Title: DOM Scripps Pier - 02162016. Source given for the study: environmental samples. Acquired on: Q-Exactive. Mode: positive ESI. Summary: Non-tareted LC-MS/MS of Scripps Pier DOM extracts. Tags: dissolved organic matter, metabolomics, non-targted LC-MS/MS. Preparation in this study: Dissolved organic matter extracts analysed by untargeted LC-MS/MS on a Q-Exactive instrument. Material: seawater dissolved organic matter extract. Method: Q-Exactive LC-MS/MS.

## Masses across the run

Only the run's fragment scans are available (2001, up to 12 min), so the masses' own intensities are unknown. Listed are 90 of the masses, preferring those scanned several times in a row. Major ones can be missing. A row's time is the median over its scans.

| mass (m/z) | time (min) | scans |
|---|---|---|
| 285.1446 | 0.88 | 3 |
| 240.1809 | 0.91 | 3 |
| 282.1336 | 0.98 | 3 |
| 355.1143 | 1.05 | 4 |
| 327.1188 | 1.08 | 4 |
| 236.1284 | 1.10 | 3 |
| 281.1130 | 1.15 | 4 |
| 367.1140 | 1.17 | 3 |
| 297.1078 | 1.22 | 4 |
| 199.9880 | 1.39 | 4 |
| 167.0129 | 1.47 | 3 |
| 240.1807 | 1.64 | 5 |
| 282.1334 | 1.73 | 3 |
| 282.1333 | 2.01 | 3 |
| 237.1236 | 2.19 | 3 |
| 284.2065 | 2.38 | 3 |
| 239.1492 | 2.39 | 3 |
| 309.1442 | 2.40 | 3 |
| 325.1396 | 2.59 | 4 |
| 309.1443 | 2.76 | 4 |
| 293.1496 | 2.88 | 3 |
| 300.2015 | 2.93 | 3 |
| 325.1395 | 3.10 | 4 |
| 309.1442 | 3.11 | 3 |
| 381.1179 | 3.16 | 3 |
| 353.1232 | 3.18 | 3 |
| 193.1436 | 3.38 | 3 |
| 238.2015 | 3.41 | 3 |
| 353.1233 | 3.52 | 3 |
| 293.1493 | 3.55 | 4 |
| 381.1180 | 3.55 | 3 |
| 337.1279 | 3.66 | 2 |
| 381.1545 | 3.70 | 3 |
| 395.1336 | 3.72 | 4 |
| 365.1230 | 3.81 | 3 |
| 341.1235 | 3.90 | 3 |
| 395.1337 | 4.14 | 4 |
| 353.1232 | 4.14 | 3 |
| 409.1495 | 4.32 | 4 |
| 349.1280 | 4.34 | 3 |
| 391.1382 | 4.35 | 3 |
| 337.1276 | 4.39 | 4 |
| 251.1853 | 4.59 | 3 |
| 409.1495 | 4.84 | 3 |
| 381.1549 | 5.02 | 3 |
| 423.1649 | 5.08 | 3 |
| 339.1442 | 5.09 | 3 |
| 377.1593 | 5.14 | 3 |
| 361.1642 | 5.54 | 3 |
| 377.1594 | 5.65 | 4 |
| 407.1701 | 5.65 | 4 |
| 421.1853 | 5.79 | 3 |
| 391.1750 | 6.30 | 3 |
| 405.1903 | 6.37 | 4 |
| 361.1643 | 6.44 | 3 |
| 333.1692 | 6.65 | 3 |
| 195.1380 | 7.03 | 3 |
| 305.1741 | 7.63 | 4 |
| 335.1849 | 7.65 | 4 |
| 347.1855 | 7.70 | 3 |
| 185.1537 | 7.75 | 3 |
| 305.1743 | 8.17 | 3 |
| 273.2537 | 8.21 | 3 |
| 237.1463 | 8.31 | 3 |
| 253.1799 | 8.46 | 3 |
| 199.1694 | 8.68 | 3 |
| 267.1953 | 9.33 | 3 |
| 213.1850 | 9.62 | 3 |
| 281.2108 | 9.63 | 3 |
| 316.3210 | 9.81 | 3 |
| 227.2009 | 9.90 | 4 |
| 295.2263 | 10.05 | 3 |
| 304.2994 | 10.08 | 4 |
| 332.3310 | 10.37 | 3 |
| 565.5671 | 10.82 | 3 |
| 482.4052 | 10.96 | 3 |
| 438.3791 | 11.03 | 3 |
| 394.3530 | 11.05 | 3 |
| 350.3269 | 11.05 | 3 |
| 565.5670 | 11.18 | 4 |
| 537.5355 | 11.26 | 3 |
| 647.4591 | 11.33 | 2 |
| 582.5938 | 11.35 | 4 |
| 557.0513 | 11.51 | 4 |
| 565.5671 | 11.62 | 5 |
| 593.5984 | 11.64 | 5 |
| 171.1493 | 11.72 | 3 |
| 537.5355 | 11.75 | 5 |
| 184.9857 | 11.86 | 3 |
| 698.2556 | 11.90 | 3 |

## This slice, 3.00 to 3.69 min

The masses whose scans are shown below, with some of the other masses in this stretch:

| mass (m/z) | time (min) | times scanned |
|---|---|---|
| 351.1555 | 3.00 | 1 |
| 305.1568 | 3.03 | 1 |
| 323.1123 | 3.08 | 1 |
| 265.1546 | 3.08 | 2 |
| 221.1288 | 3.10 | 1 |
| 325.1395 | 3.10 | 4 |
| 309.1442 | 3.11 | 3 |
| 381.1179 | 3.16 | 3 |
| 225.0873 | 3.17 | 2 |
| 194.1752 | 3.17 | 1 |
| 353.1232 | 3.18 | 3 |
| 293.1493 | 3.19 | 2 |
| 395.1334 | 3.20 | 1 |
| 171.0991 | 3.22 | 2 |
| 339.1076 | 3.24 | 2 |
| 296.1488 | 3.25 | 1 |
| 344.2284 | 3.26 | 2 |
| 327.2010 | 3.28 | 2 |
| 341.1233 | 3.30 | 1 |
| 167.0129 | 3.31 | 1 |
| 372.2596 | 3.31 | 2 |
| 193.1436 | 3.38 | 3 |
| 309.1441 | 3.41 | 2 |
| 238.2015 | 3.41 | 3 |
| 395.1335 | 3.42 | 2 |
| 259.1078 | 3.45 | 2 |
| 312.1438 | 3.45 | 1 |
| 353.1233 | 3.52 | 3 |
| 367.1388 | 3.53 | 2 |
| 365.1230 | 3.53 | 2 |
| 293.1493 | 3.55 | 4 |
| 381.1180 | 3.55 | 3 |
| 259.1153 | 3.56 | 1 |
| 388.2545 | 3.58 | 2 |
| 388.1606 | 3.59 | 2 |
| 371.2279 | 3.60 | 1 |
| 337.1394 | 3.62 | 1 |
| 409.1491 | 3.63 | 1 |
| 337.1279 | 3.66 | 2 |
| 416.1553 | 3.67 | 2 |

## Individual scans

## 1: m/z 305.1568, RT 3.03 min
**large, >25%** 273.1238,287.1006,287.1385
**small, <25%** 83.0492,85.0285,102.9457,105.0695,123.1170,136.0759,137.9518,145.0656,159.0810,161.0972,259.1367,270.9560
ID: Fragments with one fitting formula: 136.0759 C8H10NO+, 123.1170 C9H15+, 105.0695 C8H9+, 85.0285 C4H5O2+, 83.0492 C5H7O+.

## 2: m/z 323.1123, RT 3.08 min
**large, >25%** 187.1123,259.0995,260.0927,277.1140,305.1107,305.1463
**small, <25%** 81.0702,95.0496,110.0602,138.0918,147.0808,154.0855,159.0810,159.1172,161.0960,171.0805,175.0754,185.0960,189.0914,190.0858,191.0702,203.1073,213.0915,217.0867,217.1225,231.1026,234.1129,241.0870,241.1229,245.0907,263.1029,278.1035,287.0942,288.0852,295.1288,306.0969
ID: Neutral losses: C5H8O4 to 191.0702. Fragments with one fitting formula: 159.1172 C12H15+, 138.0918 C8H12NO+, 110.0602 C6H8NO+, 95.0496 C6H7O+, 81.0702 C6H9+.

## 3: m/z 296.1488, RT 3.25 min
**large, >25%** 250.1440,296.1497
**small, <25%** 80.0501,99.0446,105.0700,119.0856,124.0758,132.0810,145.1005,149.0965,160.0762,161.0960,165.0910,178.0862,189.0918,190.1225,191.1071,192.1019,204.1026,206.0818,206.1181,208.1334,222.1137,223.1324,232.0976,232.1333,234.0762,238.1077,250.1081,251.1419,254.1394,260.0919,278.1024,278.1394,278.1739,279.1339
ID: Likely formula C15H21NO5 ([M+H]+, ion C15H22NO5+). (p = 0.88).
Annotated peaks: 80.0501 C5H6N+; 99.0446 C5H7O2+; 105.0700 C8H9+; 119.0856 C9H11+; 124.0758 C7H10NO+; 132.0810 C9H10N+; 145.1005 C11H13+; 149.0965 C10H13O+; 160.0762 C10H10NO+; 161.0960 C11H13O+; 165.0910 C10H13O2+; 178.0862 C10H12NO2+; 189.0918 C12H13O2+; 190.1225 C12H16NO+; 191.1071 C12H15O2+; 192.1019 C11H14NO2+; 204.1026 C12H14NO2+; 206.0818 C11H12NO3+; 206.1181 C12H16NO2+; 208.1334 C12H18NO2+; 222.1137 C12H16NO3+; 223.1324 C13H19O3+; 232.0976 C13H14NO3+; 232.1333 C14H18NO2+; 234.0762 C12H12NO4+; 238.1077 C12H16NO4+; 250.1081 C13H16NO4+; 250.1440 C14H20NO3+; 254.1394 C13H20NO4+; 278.1394 C15H20NO4+; 296.1497 C15H22NO5+ (precursor)

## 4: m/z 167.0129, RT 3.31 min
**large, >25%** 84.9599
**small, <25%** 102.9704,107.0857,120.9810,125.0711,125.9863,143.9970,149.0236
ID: Reads as inorganic or metal-containing ion. This scan alone may not settle the call. (p = 0.78)

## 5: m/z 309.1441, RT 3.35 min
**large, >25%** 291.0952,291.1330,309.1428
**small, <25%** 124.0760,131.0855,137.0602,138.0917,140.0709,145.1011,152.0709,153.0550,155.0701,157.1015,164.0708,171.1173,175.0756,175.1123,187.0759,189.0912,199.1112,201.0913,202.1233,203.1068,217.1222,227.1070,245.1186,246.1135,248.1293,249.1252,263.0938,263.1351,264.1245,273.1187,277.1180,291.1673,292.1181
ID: Neutral losses: NH3 to 292.1181, H2O to 291.1330, CH4O to 277.1180. Fragments with one fitting formula: 171.1173 C13H15+, 157.1015 C12H13+, 153.0550 C8H9O3+, 152.0709 C8H10NO2+, 145.1011 C11H13+, 140.0709 C7H10NO2+, 138.0917 C8H12NO+, 137.0602 C8H9O2+, 131.0855 C10H11+, 124.0760 C7H10NO+.

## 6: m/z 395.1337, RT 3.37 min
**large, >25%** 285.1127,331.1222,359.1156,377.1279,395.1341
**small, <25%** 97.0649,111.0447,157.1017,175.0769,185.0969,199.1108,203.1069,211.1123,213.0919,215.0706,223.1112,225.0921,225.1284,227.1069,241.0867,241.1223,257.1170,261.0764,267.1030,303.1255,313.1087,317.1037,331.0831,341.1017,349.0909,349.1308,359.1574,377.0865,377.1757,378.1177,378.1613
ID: Tentative composition C19H23O9+. (p = 0.65).
Annotated peaks: 97.0649 C6H9O+; 111.0447 C6H7O2+; 157.1017 C12H13+; 185.0969 C13H13O+; 203.1069 C13H15O2+; 211.1123 C15H15O+; 213.0919 C14H13O2+; 215.0706 C13H11O3+; 223.1112 C16H15O+; 225.0921 C15H13O2+; 225.1284 C16H17O+; 227.1069 C15H15O2+; 241.0867 C15H13O3+; 241.1223 C16H17O2+; 257.1170 C16H17O3+; 261.0764 C14H13O5+; 267.1030 C17H15O3+; 285.1127 C17H17O4+; 313.1087 C18H17O5+; 317.1037 C17H17O6+; 331.0831 C17H15O7+; 341.1017 C19H17O6+; 349.0909 C17H17O8+; 395.1341 C19H23O9+ (precursor)

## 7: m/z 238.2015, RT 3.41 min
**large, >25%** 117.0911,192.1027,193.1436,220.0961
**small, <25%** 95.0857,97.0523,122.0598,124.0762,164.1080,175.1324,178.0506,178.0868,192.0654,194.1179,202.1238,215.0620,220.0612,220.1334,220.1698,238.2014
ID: Likely formula C11H24O4 ([M+NH4]+, ion C11H28NO4+). (p = 0.84).
Annotated peaks: 95.0857 C7H11+; 117.0911 C6H13O2+; 175.1324 C9H19O3+; 193.1436 C9H21O4+; 238.2014 C11H28NO4+ (precursor)

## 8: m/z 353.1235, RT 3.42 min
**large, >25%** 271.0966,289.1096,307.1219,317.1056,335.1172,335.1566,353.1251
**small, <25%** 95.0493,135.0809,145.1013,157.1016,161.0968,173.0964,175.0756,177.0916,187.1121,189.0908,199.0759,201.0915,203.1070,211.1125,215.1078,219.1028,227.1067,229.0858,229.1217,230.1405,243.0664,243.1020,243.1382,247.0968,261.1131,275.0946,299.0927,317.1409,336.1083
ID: Tentative composition C17H21O8+. (p = 0.60).
Annotated peaks: 95.0493 C6H7O+; 135.0809 C9H11O+; 145.1013 C11H13+; 157.1016 C12H13+; 161.0968 C11H13O+; 173.0964 C12H13O+; 175.0756 C11H11O2+; 177.0916 C11H13O2+; 187.1121 C13H15O+; 189.0908 C12H13O2+; 199.0759 C13H11O2+; 201.0915 C13H13O2+; 203.1070 C13H15O2+; 211.1125 C15H15O+; 215.1078 C14H15O2+; 219.1028 C13H15O3+; 227.1067 C15H15O2+; 229.0858 C14H13O3+; 229.1217 C15H17O2+; 243.0664 C14H11O4+; 243.1020 C15H15O3+; 247.0968 C14H15O4+; 261.1131 C15H17O4+; 271.0966 C16H15O4+; 299.0927 C17H15O5+; 353.1251 C17H21O8+ (precursor)

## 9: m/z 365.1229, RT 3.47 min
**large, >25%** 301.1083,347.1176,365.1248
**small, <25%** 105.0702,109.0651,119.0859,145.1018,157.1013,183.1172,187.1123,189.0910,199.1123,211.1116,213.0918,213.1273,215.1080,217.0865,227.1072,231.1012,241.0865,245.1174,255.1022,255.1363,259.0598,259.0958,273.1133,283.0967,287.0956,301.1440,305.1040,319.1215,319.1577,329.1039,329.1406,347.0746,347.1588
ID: Tentative composition C18H21O8+. (p = 0.85).
Annotated peaks: 105.0702 C8H9+; 109.0651 C7H9O+; 119.0859 C9H11+; 145.1018 C11H13+; 157.1013 C12H13+; 183.1172 C14H15+; 187.1123 C13H15O+; 189.0910 C12H13O2+; 199.1123 C14H15O+; 211.1116 C15H15O+; 213.0918 C14H13O2+; 213.1273 C15H17O+; 215.1080 C14H15O2+; 217.0865 C13H13O3+; 227.1072 C15H15O2+; 231.1012 C14H15O3+; 241.0865 C15H13O3+; 245.1174 C15H17O3+; 255.1022 C16H15O3+; 259.0598 C14H11O5+; 259.0958 C15H15O4+; 273.1133 C16H17O4+; 283.0967 C17H15O4+; 301.1083 C17H17O5+; 329.1039 C18H17O6+; 365.1248 C18H21O8+ (precursor)

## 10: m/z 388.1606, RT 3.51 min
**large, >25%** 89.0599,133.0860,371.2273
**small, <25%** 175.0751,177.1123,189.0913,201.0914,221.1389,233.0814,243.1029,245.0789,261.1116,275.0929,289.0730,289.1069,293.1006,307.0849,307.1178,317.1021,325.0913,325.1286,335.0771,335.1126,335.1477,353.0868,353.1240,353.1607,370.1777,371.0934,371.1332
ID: Likely formula C17H22O9 ([M+NH4]+, ion C17H26NO9+). (p = 0.83).
Annotated peaks: 89.0599 C4H9O2+; 133.0860 C6H13O3+; 177.1123 C8H17O4+; 243.1029 C15H15O3+; 261.1116 C15H17O4+; 289.1069 C16H17O5+; 307.1178 C16H19O6+; 317.1021 C17H17O6+; 325.1286 C16H21O7+; 335.1126 C17H19O7+; 353.1240 C17H21O8+; 371.1332 C17H23O9+

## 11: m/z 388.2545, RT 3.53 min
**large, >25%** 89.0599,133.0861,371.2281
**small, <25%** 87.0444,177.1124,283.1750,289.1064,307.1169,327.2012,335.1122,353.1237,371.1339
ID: [M+NH4]+ of C16H34O9, probably Octaethylene glycol, OCCOCCOCCOCCOCCOCCOCCOCCO. (p = 0.90). Class: Organooxygen compounds.
Annotated peaks: 89.0599 C4H9O2+; 133.0861 C6H13O3+; 177.1124 C8H17O4+; 327.2012 C14H31O8+; 371.2281 C16H35O9+
Possible structures for C16H34O9 [M+NH4]+ (probability): Octaethylene glycol, OCCOCCOCCOCCOCCOCCOCCOCCO, p=0.90; something else, p=0.10

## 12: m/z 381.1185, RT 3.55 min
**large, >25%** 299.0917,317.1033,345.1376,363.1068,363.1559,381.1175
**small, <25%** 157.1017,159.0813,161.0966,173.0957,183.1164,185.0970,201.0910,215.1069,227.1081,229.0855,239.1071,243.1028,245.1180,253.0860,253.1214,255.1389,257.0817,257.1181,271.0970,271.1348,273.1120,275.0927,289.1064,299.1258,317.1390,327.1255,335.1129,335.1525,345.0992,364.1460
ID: Tentative composition C18H21O9+. (p = 0.58).
Annotated peaks: 157.1017 C12H13+; 159.0813 C11H11O+; 161.0966 C11H13O+; 173.0957 C12H13O+; 183.1164 C14H15+; 185.0970 C13H13O+; 201.0910 C13H13O2+; 215.1069 C14H15O2+; 229.0855 C14H13O3+; 239.1071 C16H15O2+; 243.1028 C15H15O3+; 245.1180 C15H17O3+; 253.0860 C16H13O3+; 257.0817 C15H13O4+; 257.1181 C16H17O3+; 271.0970 C16H15O4+; 273.1120 C16H17O4+; 275.0927 C15H15O5+; 289.1064 C16H17O5+; 299.0917 C17H15O5+; 317.1033 C17H17O6+; 335.1129 C17H19O7+; 363.1068 C18H19O8+; 381.1175 C18H21O9+ (precursor)

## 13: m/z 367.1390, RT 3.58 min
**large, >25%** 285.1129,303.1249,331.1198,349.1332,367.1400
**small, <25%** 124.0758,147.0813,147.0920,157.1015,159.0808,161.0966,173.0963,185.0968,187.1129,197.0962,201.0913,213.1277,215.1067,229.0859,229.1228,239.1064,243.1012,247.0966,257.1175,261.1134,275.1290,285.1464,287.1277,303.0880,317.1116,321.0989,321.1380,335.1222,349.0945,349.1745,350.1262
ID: Likely formula C18H22O8 ([M+H]+, ion C18H23O8+). (p = 0.93).
Annotated peaks: 147.0813 C10H11O+; 157.1015 C12H13+; 159.0808 C11H11O+; 161.0966 C11H13O+; 173.0963 C12H13O+; 185.0968 C13H13O+; 187.1129 C13H15O+; 197.0962 C14H13O+; 201.0913 C13H13O2+; 213.1277 C15H17O+; 215.1067 C14H15O2+; 229.0859 C14H13O3+; 229.1228 C15H17O2+; 239.1064 C16H15O2+; 243.1012 C15H15O3+; 247.0966 C14H15O4+; 257.1175 C16H17O3+; 261.1134 C15H17O4+; 275.1290 C16H19O4+; 285.1129 C17H17O4+; 287.1277 C17H19O4+; 303.0880 C16H15O6+; 367.1400 C18H23O8+ (precursor)

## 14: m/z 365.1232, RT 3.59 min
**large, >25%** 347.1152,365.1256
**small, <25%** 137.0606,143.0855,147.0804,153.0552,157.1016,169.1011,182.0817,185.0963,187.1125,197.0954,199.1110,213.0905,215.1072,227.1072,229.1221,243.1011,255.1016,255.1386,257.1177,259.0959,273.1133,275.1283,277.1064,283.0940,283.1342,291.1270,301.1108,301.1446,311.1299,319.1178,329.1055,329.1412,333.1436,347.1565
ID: Probably not a sample metabolite as such: calcium adduct ion, CaC16H25N2O3S+. (p = 0.71)

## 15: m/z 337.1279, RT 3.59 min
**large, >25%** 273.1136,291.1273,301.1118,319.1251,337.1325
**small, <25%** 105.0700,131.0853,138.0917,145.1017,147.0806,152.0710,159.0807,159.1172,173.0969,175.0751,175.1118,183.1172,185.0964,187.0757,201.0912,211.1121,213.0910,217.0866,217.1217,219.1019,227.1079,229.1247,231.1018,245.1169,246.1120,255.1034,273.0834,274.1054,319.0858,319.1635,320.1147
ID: Fragments with one fitting formula: 159.1172 C12H15+, 152.0710 C8H10NO2+, 145.1017 C11H13+, 138.0917 C8H12NO+, 131.0853 C10H11+, 105.0700 C8H9+.

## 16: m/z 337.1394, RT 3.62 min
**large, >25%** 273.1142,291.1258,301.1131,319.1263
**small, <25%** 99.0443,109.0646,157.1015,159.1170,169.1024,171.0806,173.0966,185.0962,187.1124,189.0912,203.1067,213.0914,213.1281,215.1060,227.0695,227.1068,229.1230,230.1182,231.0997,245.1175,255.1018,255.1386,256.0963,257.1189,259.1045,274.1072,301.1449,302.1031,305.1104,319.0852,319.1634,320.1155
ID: Fragments with one fitting formula: 159.1170 C12H15+, 157.1015 C12H13+, 99.0443 C5H7O2+.

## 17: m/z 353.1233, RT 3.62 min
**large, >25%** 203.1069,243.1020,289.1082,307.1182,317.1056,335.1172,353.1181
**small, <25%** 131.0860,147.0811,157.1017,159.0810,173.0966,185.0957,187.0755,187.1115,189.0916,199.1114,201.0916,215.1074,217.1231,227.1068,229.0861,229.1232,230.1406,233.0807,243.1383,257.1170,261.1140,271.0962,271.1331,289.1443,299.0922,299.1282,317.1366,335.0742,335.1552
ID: Neutral losses: CH2O2 to 307.1182, 3 H2O to 299.0922, CH2O2 + H2O to 289.1082. Fragments with one fitting formula: 157.1017 C12H13+, 131.0860 C10H11+.

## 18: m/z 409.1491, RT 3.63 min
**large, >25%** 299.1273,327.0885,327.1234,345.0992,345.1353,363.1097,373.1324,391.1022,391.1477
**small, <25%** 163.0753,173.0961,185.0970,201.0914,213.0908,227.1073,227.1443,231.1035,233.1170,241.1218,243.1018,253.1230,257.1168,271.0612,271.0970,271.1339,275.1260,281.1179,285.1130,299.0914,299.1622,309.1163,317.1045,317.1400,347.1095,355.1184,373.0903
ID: Neutral losses: 3 H2O to 355.1184, C6H8O6 to 233.1170.

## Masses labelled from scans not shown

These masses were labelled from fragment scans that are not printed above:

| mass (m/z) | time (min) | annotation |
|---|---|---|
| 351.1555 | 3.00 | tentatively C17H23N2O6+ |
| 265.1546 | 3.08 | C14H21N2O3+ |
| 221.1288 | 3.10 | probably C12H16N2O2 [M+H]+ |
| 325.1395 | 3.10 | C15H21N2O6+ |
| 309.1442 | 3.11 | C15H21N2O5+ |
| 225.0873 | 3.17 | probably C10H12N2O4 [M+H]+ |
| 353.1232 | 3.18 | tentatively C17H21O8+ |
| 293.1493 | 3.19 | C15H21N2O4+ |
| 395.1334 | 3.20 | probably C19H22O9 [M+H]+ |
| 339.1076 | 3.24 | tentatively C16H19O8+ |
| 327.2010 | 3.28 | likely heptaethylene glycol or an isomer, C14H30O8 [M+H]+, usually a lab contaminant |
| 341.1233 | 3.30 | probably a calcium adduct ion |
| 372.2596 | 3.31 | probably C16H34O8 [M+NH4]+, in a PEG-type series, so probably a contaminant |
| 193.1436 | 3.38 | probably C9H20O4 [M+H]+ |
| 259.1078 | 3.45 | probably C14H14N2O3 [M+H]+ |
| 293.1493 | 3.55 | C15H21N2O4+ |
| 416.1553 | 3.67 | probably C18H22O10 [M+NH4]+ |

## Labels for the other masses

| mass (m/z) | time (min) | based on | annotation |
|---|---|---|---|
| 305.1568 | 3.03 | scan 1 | unknown |
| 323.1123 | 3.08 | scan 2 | unknown |
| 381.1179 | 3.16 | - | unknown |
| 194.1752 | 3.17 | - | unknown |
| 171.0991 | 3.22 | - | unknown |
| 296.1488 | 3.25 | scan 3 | probably C15H21NO5 [M+H]+ |
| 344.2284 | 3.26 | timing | probably [M+NH4]+ of the molecule that gives 327.2010 (likely heptaethylene glycol or an isomer), usually a lab contaminant |
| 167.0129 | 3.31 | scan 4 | probably an inorganic or metal-containing ion |
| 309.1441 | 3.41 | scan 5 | unknown |
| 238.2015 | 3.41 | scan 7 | probably C11H24O4 [M+NH4]+ |
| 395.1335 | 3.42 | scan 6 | tentatively C19H23O9+ |
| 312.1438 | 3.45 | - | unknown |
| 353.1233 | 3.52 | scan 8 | tentatively C17H21O8+ |
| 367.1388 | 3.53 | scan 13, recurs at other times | probably C18H22O8 [M+H]+ (perhaps background, or a peak's tail) |
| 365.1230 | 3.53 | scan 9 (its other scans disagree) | tentatively C18H21O8+ |
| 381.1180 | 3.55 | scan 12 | tentatively C18H21O9+ |
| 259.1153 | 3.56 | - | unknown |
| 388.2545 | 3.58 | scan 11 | likely Octaethylene glycol, C16H34O9 [M+NH4]+, usually a lab contaminant |
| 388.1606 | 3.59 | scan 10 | probably C17H22O9 [M+NH4]+ |
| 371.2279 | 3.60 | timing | probably [M+H]+ of the molecule that gives 388.2545 (likely Octaethylene glycol), usually a lab contaminant |
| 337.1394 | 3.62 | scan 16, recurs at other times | unknown (perhaps background, or a peak's tail) |
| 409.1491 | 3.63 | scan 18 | unknown |
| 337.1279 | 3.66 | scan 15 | unknown |

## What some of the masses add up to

- At 3.28 min, 2 masses probably come from one molecule, likely heptaethylene glycol or an isomer (C14H30O8), usually a lab contaminant: 327.2010 [M+H]+ and 344.2284 [M+NH4]+.
- At 3.58 min, 2 masses probably come from one molecule, likely Octaethylene glycol (C16H34O9), usually a lab contaminant: 388.2545 [M+NH4]+ and 371.2279 [M+H]+.